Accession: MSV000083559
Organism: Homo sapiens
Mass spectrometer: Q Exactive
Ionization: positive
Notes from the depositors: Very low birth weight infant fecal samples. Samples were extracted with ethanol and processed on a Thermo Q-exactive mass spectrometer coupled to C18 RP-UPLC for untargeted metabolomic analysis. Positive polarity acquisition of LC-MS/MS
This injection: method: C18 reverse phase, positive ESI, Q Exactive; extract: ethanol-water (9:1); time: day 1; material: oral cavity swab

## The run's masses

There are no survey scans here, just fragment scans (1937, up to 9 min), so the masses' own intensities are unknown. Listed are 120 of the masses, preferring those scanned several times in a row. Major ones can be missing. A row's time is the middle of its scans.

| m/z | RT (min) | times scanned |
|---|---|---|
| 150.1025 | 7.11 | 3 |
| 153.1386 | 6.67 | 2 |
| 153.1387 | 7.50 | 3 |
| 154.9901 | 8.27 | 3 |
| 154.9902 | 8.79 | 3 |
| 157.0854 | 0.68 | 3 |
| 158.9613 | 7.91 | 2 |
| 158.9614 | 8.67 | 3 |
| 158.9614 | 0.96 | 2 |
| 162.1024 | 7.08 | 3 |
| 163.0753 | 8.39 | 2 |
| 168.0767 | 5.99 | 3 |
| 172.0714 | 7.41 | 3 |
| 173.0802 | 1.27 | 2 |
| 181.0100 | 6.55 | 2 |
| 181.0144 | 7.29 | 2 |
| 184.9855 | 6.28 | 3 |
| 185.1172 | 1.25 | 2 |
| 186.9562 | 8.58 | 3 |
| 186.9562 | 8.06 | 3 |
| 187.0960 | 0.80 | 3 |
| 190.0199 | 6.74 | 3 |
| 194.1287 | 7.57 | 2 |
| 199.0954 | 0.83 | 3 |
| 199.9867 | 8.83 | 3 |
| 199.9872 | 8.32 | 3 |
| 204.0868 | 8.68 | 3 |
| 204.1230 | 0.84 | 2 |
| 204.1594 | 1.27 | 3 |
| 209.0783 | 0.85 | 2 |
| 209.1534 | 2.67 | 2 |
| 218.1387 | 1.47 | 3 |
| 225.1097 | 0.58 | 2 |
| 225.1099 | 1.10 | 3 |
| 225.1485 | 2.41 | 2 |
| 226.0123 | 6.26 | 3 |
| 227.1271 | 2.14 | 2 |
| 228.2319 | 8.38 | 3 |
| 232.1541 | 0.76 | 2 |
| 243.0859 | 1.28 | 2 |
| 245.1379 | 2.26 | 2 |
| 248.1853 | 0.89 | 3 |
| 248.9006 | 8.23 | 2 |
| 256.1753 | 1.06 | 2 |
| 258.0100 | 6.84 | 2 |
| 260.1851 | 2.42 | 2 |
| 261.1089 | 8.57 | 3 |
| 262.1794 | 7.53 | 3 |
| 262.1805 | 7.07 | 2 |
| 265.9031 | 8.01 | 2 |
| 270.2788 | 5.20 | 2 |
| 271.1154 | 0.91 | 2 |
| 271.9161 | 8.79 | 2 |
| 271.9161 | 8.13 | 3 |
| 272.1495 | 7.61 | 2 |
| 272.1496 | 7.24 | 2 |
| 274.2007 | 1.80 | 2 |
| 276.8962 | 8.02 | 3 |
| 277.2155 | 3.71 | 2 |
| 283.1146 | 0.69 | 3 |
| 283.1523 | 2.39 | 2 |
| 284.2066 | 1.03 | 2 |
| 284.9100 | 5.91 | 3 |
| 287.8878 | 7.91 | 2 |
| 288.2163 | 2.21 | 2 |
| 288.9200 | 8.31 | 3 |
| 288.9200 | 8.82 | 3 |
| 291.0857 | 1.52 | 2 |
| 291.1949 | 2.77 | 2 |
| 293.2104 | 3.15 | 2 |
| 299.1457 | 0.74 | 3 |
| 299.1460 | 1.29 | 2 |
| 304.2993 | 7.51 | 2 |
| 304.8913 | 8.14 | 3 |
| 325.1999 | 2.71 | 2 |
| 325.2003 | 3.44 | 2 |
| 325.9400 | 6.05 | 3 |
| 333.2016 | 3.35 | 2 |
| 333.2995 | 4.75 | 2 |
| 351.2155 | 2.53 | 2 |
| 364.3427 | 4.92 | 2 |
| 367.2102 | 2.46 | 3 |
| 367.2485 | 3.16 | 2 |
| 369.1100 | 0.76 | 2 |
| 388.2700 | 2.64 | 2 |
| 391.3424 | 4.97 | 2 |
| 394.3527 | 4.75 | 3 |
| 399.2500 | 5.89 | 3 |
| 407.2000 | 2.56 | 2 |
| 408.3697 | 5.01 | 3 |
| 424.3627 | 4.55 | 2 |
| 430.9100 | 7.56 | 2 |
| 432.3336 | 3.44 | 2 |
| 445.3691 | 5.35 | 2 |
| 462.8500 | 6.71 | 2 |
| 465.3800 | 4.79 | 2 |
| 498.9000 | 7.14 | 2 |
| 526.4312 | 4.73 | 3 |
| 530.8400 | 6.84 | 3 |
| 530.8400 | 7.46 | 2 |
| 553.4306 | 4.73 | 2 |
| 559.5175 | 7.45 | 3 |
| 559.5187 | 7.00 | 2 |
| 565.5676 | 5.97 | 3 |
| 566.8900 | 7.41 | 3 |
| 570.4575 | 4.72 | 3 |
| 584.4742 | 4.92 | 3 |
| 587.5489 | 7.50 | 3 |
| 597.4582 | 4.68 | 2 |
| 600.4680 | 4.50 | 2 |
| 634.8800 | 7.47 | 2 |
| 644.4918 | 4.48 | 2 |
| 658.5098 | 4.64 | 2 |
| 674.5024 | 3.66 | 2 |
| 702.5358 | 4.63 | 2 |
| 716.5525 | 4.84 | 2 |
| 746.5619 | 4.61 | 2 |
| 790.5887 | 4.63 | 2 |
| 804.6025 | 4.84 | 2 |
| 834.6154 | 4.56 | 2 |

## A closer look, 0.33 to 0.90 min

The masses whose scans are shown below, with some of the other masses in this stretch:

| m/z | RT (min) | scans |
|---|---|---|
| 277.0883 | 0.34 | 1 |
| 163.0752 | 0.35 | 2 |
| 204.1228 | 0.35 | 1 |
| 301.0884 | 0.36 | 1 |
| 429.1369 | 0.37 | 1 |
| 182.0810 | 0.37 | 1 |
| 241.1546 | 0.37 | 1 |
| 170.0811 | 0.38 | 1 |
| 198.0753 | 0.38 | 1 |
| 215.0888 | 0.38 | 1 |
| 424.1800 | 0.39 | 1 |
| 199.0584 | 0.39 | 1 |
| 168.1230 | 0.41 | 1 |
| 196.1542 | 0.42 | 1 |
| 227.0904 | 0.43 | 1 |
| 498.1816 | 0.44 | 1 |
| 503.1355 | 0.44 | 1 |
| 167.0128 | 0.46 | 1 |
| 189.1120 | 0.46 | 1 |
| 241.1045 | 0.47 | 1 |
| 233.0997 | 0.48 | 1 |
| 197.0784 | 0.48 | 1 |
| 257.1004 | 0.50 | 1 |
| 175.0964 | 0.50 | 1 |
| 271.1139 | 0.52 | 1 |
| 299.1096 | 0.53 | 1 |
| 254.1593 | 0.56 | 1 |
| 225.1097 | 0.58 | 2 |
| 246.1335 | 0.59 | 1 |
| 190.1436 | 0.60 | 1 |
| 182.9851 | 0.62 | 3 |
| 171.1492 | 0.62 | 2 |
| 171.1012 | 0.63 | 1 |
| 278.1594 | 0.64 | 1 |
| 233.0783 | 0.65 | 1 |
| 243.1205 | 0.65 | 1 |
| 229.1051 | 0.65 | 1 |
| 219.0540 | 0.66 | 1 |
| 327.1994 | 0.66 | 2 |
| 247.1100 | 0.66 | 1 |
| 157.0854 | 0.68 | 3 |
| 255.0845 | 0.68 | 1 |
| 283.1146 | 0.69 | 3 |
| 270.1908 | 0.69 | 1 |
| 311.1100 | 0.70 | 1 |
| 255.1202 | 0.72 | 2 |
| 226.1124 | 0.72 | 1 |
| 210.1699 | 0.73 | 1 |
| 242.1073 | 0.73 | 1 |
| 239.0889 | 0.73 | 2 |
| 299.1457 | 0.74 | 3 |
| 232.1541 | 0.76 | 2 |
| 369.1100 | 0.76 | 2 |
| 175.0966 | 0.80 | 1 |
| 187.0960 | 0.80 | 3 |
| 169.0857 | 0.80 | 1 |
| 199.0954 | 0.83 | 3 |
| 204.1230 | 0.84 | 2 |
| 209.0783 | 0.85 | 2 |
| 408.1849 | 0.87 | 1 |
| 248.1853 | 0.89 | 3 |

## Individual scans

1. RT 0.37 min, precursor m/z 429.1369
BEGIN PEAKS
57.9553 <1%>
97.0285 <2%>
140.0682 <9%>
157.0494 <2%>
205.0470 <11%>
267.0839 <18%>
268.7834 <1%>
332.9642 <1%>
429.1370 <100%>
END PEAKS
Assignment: [M+Na]+ of C17H26O11; a weak lead is COc1cc(C(O)C(O)CO)cc(OC)c1OC1OC(CO)C(O)C(O)C1O or something close to it. Confidence 0.63.
Peak formulas, by exact mass:
  m/z 429.1370 C17H26NaO11+ (precursor)
  m/z 267.0839 C11H16NaO6+
  m/z 205.0470 C9H10NaO4+
  m/z 157.0494 C7H9O4+
  m/z 97.0285 C5H5O2+

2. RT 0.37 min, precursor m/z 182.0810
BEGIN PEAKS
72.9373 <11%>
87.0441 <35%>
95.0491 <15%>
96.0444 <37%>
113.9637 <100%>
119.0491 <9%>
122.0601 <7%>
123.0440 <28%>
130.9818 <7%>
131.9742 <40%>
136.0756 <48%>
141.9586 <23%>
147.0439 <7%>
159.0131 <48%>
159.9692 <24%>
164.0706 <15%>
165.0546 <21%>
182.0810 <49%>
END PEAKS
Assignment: Best ion formula, uncertain: C9H12NO3+.

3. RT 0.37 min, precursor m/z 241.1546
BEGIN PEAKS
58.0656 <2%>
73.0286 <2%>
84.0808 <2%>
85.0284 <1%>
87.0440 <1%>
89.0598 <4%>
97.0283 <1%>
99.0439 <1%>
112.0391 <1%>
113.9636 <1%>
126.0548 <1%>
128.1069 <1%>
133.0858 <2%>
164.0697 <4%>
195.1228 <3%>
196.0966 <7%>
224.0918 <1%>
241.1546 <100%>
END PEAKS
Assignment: Best ion formula, uncertain: C12H21N2O3+. Confidence 0.58.
Peak formulas, by exact mass:
  m/z 241.1546 C12H21N2O3+ (precursor)
  m/z 196.0966 C10H14NO3+
  m/z 164.0697 C9H10NO2+
  m/z 128.1069 C7H14NO+
  m/z 126.0548 C6H8NO2+
  m/z 112.0391 C5H6NO2+
  m/z 99.0439 C5H7O2+
  m/z 97.0283 C5H5O2+
  m/z 87.0440 C4H7O2+
  m/z 85.0284 C4H5O2+
  m/z 84.0808 C5H10N+
  m/z 73.0286 C3H5O2+
  m/z 58.0656 C3H8N+

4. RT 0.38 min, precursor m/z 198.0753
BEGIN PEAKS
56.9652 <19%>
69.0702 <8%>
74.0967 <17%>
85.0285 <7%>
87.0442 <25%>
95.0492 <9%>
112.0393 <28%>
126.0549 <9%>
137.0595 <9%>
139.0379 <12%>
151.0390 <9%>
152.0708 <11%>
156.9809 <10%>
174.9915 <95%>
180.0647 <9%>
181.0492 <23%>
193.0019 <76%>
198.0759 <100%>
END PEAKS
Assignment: Probably not a sample metabolite as such: calcium adduct ion, CaC3H16N3O4+. Confidence 0.56.

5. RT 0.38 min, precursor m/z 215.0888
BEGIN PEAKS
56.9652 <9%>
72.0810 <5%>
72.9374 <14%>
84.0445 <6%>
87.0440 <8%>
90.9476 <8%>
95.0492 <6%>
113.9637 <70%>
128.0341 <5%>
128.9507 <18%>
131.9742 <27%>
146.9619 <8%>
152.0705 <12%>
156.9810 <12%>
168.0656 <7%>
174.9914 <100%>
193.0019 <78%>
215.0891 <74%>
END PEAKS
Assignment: Best ion formula, uncertain: C8H16NaO5+. The call may need more than this one scan. Some main peaks are unassigned, so the spectrum may be mixed.

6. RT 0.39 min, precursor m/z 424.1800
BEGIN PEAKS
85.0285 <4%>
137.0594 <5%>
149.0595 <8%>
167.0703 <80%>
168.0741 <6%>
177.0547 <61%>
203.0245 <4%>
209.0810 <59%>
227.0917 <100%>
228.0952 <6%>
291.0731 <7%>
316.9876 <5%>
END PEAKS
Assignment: Elutes with scan 1, and the two masses fit one molecule, C17H26O11, as [M+Na]+ there and [M+NH4]+ here. The ion is then C17H30NO11+.
Peak formulas, by exact mass:
  m/z 227.0917 C11H15O5+
  m/z 209.0810 C11H13O4+
  m/z 177.0547 C10H9O3+
  m/z 167.0703 C9H11O3+
  m/z 149.0595 C9H9O2+
  m/z 137.0594 C8H9O2+
  m/z 85.0285 C4H5O2+
Chance of each structure for C17H26O11 [M+NH4]+:
  COc1cc(C(O)C(O)CO)cc(OC)c1OC1OC(CO)C(O)C(O)C1O (0.15)
  COc1cc(C(O)C(CO)OC2OC(CO)C(O)C(O)C2O)cc(OC)c1O (0.13)
  COc1cc(C(OC2OC(CO)C(O)C(O)C2O)C(O)CO)cc(OC)c1O (0.12)
  COc1cc(C(O)C(O)COC2OC(CO)C(O)C(O)C2O)cc(OC)c1O (0.03)
  something else (0.57)

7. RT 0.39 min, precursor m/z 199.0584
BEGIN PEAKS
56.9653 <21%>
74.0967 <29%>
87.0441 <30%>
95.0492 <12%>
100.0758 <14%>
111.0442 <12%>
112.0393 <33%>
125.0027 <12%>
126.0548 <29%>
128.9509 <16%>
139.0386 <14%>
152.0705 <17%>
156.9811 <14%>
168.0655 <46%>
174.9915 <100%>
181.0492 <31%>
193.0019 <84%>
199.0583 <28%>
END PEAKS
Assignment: Best ion formula, uncertain: C7H12NaO5+. This ion alone may not settle the call. Some main peaks are unassigned, so the spectrum may be mixed.

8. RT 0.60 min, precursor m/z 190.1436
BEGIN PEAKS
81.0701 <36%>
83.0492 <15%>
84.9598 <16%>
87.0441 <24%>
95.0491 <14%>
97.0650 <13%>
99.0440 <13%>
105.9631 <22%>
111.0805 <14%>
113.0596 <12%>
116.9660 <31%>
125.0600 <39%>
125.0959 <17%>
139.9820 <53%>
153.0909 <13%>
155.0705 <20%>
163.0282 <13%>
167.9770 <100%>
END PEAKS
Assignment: C9H20NO3+; most likely C9H16O3 as [M+NH4]+. No structure assigned. Some main peaks are unassigned, so the spectrum may be mixed.

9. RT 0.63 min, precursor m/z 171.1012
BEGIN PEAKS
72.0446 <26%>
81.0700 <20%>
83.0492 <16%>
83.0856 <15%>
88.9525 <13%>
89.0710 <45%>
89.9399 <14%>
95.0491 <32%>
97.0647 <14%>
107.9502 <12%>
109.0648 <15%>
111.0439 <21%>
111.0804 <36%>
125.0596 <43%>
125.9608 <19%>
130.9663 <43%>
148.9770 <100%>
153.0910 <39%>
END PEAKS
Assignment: C9H15O3+; most likely C9H14O3 as [M+H]+. No structure assigned.

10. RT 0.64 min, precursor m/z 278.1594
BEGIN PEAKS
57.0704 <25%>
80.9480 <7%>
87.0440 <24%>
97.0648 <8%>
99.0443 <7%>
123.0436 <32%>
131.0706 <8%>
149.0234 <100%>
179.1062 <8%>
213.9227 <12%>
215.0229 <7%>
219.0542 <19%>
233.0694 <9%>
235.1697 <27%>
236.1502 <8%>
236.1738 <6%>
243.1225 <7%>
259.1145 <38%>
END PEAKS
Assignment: C12H24NO6+; most likely C12H20O6 as [M+NH4]+. No structure assigned. Confidence 0.76.
Peak formulas, by exact mass:
  m/z 243.1225 C12H19O5+
  m/z 236.1502 C10H22NO5+
  m/z 179.1062 C11H15O2+
  m/z 149.0234 C8H5O3+
  m/z 131.0706 C6H11O3+
  m/z 123.0436 C7H7O2+
  m/z 99.0443 C5H7O2+
  m/z 97.0648 C6H9O+
  m/z 87.0440 C4H7O2+
  m/z 57.0704 C4H9+

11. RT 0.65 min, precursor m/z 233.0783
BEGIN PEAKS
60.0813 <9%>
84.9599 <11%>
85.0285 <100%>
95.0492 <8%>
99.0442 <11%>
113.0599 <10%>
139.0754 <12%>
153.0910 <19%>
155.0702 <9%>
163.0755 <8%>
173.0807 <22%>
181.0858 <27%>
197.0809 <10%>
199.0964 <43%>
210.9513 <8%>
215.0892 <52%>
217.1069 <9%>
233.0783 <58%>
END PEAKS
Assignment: Best ion formula, uncertain: C11H14NaO4+. The call may need more than this one scan. Confidence 0.74.
Peak formulas, by exact mass:
  m/z 233.0783 C11H14NaO4+ (precursor)
  m/z 197.0809 C10H13O4+
  m/z 181.0858 C10H13O3+
  m/z 173.0807 C8H13O4+
  m/z 163.0755 C10H11O2+
  m/z 155.0702 C8H11O3+
  m/z 153.0910 C9H13O2+
  m/z 139.0754 C8H11O2+
  m/z 113.0599 C6H9O2+
  m/z 99.0442 C5H7O2+
  m/z 95.0492 C6H7O+
  m/z 85.0285 C4H5O2+

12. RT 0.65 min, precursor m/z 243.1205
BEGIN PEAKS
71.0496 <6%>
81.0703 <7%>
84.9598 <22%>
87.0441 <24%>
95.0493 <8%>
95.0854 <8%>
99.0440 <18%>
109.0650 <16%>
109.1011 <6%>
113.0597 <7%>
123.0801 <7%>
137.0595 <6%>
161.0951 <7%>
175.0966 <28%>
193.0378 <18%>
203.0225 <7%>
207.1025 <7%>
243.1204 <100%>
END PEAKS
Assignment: Best ion formula, uncertain: C10H20NaO5+. This ion alone may not settle the call. Confidence 0.83.
Peak formulas, by exact mass:
  m/z 243.1204 C10H20NaO5+ (precursor)
  m/z 175.0966 C8H15O4+
  m/z 137.0595 C8H9O2+
  m/z 123.0801 C8H11O+
  m/z 113.0597 C6H9O2+
  m/z 109.1011 C8H13+
  m/z 109.0650 C7H9O+
  m/z 99.0440 C5H7O2+
  m/z 95.0854 C7H11+
  m/z 95.0493 C6H7O+
  m/z 87.0441 C4H7O2+
  m/z 81.0703 C6H9+
  m/z 71.0496 C4H7O+

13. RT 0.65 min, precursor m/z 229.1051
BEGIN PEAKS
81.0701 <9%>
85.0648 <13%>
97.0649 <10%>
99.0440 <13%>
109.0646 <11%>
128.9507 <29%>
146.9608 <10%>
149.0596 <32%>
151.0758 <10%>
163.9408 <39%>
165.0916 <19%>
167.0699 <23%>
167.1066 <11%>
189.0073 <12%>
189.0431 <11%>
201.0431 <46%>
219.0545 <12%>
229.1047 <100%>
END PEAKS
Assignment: Ion formula C9H18NaO5+; adduct and structure open. This scan alone may not settle the call.

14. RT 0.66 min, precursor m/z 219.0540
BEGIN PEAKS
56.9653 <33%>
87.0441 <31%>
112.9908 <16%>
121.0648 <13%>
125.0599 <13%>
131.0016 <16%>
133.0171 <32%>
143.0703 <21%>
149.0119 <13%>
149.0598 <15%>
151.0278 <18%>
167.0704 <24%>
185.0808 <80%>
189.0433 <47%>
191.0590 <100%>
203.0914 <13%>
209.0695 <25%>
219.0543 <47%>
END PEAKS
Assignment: Probably not a sample metabolite as such: calcium adduct ion, CaC7H15O5+. This scan alone may not settle the call. Confidence 0.95.

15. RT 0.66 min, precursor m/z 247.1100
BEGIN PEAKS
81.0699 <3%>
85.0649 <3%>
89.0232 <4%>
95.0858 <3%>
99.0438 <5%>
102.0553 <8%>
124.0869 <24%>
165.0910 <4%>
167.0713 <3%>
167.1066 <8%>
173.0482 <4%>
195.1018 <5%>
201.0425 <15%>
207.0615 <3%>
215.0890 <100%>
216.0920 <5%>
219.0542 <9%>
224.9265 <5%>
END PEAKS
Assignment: Ion formula C10H19N2O3S+; adduct and structure open. This scan alone may not settle the call. Some main peaks are unassigned, so the spectrum may be mixed.

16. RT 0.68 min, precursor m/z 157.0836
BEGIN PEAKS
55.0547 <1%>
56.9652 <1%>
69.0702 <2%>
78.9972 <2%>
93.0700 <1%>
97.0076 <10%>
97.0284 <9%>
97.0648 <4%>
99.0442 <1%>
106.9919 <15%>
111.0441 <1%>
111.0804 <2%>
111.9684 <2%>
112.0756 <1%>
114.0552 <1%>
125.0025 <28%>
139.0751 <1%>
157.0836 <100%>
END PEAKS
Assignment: Best ion formula, uncertain: C6H14NaO3+.

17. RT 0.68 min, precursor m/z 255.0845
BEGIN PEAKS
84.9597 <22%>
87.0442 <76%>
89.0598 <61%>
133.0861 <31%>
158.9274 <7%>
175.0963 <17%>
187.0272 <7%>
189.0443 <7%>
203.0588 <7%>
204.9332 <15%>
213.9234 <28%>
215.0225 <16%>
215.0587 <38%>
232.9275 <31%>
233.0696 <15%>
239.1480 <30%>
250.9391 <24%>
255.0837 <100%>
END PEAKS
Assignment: Best ion formula, uncertain: C10H16NaO6+.

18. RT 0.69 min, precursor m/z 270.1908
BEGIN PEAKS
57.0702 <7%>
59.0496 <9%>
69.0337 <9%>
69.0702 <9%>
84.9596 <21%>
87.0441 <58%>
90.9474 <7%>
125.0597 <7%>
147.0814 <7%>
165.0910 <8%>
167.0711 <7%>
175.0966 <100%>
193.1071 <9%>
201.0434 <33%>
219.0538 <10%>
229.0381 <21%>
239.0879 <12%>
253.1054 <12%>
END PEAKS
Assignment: Best ion formula, uncertain: C11H28NO6+. Confidence 0.51.
Peak formulas, by exact mass:
  m/z 193.1071 C8H17O5+
  m/z 175.0966 C8H15O4+
  m/z 147.0814 C10H11O+
  m/z 125.0597 C7H9O2+
  m/z 87.0441 C4H7O2+
  m/z 69.0702 C5H9+
  m/z 69.0337 C4H5O+
  m/z 59.0496 C3H7O+
  m/z 57.0702 C4H9+

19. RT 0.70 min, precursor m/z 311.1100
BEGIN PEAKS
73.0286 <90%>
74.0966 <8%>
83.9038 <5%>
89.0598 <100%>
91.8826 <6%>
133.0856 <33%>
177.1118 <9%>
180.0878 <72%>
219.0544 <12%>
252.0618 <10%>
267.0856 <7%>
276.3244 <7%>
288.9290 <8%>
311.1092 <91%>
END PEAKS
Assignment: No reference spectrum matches. Formula: undetermined. Low-mass fragments fit 89.0598 C4H9O2+, 74.0966 C4H12N+, 73.0286 C3H5O2+.

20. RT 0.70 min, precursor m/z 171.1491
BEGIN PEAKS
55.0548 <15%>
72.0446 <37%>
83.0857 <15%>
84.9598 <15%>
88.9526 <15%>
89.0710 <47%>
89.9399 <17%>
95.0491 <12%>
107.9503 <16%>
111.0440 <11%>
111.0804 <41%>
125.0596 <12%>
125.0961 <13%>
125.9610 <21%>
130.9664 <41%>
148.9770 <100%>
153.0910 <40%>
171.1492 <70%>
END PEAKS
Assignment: Best ion formula, uncertain: C9H19N2O+. Some main peaks are unassigned, so the spectrum may be mixed.

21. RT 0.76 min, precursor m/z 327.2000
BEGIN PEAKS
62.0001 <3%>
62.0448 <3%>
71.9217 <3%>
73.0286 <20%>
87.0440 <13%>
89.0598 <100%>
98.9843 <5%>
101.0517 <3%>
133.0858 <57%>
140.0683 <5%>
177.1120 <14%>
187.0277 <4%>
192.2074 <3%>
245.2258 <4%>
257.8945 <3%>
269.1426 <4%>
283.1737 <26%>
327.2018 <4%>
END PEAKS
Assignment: [M+H]+ of C14H30O8; best candidate, uncertain: heptaethylene glycol, OCCOCCOCCOCCOCCOCCOCCO. Confidence 0.58. Class: Organooxygen compounds.
Peak formulas, by exact mass:
  m/z 327.2018 C14H31O8+ (precursor)
  m/z 283.1737 C12H27O7+
  m/z 177.1120 C8H17O4+
  m/z 133.0858 C6H13O3+
  m/z 89.0598 C4H9O2+
  m/z 87.0440 C4H7O2+
  m/z 73.0286 C3H5O2+
Chance of each structure for C14H30O8 [M+H]+:
  heptaethylene glycol, OCCOCCOCCOCCOCCOCCOCCO (0.58)
  something else (0.42)

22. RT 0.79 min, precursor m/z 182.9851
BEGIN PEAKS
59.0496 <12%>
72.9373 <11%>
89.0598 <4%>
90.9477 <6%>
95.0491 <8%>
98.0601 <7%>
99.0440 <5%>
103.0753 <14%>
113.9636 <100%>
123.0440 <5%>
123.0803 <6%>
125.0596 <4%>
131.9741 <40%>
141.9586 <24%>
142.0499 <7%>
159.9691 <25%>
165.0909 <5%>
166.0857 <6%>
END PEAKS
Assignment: Likely inorganic or metal-containing ion. Confidence 0.80.

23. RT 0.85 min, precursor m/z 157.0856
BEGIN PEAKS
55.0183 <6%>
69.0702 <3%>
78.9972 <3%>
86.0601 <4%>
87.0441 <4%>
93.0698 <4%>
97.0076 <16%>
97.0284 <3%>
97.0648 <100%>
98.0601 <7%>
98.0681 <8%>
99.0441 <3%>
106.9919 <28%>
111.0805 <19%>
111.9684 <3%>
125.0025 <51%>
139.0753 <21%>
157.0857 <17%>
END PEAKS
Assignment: C8H13O3+; most likely C8H12O3 as [M+H]+. No structure assigned. Confidence 0.86.
Peak formulas, by exact mass:
  m/z 157.0857 C8H13O3+ (precursor)
  m/z 139.0753 C8H11O2+
  m/z 111.0805 C7H11O+
  m/z 97.0648 C6H9O+
  m/z 93.0698 C7H9+
  m/z 87.0441 C4H7O2+
  m/z 55.0183 C3H3O+
Chance of each structure for C8H12O3 [M+H]+:
  6-(2-oxopropyl)oxan-2-one, CC(=O)CC1CCCC(=O)O1 (0.14)
  5-butanoyloxolan-2-one, CCCC(=O)C1CCC(=O)O1 (0.08)
  3-(3-oxobutyl)oxolan-2-one, CC(=O)CCC1CCOC1=O (0.04)
  something else (0.74)

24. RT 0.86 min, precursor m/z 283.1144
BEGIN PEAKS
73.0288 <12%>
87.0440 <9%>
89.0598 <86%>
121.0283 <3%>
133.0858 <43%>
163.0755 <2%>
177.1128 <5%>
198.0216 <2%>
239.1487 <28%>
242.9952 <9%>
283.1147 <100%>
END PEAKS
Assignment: This mass peaks at the same time as that of scan 10, and the two masses fit one molecule, C12H20O6, as [M+NH4]+ there and [M+Na]+ here. So this ion is probably C12H20NaO6+.
Peak formulas, by exact mass:
  m/z 283.1147 C12H20NaO6+ (precursor)
  m/z 177.1128 C8H17O4+
  m/z 133.0858 C6H13O3+
  m/z 121.0283 C7H5O2+
  m/z 89.0598 C4H9O2+
  m/z 87.0440 C4H7O2+
  m/z 73.0288 C3H5O2+

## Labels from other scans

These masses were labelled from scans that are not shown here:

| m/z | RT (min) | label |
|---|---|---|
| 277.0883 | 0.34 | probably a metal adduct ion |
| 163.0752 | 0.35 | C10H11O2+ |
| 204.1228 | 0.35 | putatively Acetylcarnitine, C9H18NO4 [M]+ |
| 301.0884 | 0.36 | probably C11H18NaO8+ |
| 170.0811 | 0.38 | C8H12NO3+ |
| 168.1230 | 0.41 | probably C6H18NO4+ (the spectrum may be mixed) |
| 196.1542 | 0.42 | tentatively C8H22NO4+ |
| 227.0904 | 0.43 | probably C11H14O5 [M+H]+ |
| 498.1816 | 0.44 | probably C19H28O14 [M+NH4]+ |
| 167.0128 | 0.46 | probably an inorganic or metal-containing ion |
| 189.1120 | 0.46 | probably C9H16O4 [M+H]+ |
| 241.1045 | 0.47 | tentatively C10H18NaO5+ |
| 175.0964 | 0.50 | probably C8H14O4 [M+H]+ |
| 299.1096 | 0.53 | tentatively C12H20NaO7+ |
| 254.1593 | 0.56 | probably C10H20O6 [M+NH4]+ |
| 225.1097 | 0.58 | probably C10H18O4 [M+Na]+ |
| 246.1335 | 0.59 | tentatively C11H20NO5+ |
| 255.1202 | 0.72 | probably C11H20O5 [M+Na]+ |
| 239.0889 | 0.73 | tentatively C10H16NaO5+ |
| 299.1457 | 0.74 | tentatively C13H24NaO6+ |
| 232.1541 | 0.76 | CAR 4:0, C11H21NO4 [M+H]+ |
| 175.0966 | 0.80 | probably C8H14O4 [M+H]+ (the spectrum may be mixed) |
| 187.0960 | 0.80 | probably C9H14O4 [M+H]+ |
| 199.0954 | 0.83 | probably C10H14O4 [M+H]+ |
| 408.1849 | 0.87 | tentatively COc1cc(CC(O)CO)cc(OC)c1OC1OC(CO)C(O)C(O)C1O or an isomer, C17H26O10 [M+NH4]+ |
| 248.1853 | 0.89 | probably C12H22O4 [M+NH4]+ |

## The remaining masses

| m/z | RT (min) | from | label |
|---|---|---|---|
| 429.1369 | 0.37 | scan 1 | tentatively COc1cc(C(O)C(O)CO)cc(OC)c1OC1OC(CO)C(O)C(O)C1O or an isomer, C17H26O11 [M+Na]+ |
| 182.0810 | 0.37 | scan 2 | tentatively C9H12NO3+ |
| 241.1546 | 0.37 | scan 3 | tentatively C12H21N2O3+ |
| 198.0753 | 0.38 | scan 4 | probably a calcium adduct ion |
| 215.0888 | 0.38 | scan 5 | tentatively C8H16NaO5+ (the spectrum may be mixed) |
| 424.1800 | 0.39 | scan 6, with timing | probably [M+NH4]+ of the molecule that gives 429.1369 (C17H26O11) |
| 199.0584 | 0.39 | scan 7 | tentatively C7H12NaO5+ (the spectrum may be mixed) |
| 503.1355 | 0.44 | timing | probably [M+Na]+ of the molecule that gives 498.1816 (C19H28O14) |
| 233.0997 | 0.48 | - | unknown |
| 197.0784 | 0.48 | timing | probably [M+Na]+ of the molecule that gives 175.0964 (C8H14O4) |
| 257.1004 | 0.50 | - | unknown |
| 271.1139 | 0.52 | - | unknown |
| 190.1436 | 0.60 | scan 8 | probably C9H16O3 [M+NH4]+ (the spectrum may be mixed) |
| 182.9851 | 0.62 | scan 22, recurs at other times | probably an inorganic or metal-containing ion (perhaps background, or a peak's tail) |
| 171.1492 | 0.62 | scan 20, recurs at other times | tentatively C9H19N2O+ (the spectrum may be mixed) (perhaps background, or a peak's tail) |
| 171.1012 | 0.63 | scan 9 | probably C9H14O3 [M+H]+ |
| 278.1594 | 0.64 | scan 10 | probably C12H20O6 [M+NH4]+ |
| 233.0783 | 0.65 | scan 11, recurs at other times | tentatively C11H14NaO4+ (perhaps background, or a peak's tail) |
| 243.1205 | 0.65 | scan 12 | tentatively C10H20NaO5+ |
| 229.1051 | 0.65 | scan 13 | probably C9H18NaO5+ |
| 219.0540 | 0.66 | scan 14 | probably a calcium adduct ion |
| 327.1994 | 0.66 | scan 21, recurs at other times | tentatively heptaethylene glycol, C14H30O8 [M+H]+, usually a lab contaminant (perhaps background, or a peak's tail) |
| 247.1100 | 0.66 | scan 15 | probably C10H19N2O3S+ (the spectrum may be mixed) |
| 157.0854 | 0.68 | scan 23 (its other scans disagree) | probably C8H12O3 [M+H]+ |
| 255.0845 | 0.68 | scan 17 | tentatively C10H16NaO6+ |
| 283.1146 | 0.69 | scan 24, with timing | probably [M+Na]+ of the molecule that gives 278.1594 (C12H20O6) |
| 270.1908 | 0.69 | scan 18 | tentatively C11H28NO6+ |
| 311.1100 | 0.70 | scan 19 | unknown |
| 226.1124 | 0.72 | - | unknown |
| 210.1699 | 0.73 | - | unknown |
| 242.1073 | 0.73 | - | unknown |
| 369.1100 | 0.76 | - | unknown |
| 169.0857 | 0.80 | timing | probably [M+H-H2O]+ of the molecule that gives 187.0960 (C9H14O4) |
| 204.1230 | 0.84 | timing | probably [M+NH4]+ of the molecule that gives 187.0960 (C9H14O4) |
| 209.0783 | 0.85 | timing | probably [M+Na]+ of the molecule that gives 187.0960 (C9H14O4) |

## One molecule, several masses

- At 0.37 min, 2 masses probably come from one molecule, tentatively COc1cc(C(O)C(O)CO)cc(OC)c1OC1OC(CO)C(O)C(O)C1O or an isomer (C17H26O11): 429.1369 [M+Na]+ and 424.1800 [M+NH4]+.
- At 0.44 min, 2 masses probably come from one molecule, C19H28O14: 498.1816 [M+NH4]+ and 503.1355 [M+Na]+.
- At 0.50 min, 2 masses probably come from one molecule, C8H14O4: 175.0964 [M+H]+ and 197.0784 [M+Na]+.
- At 0.64 min, 2 masses probably come from one molecule, C12H20O6: 278.1594 [M+NH4]+ and 283.1146 [M+Na]+.
- At 0.80 min, 4 masses probably come from one molecule, C9H14O4: 187.0960 [M+H]+, 209.0783 [M+Na]+, 204.1230 [M+NH4]+ and 169.0857 [M+H-H2O]+.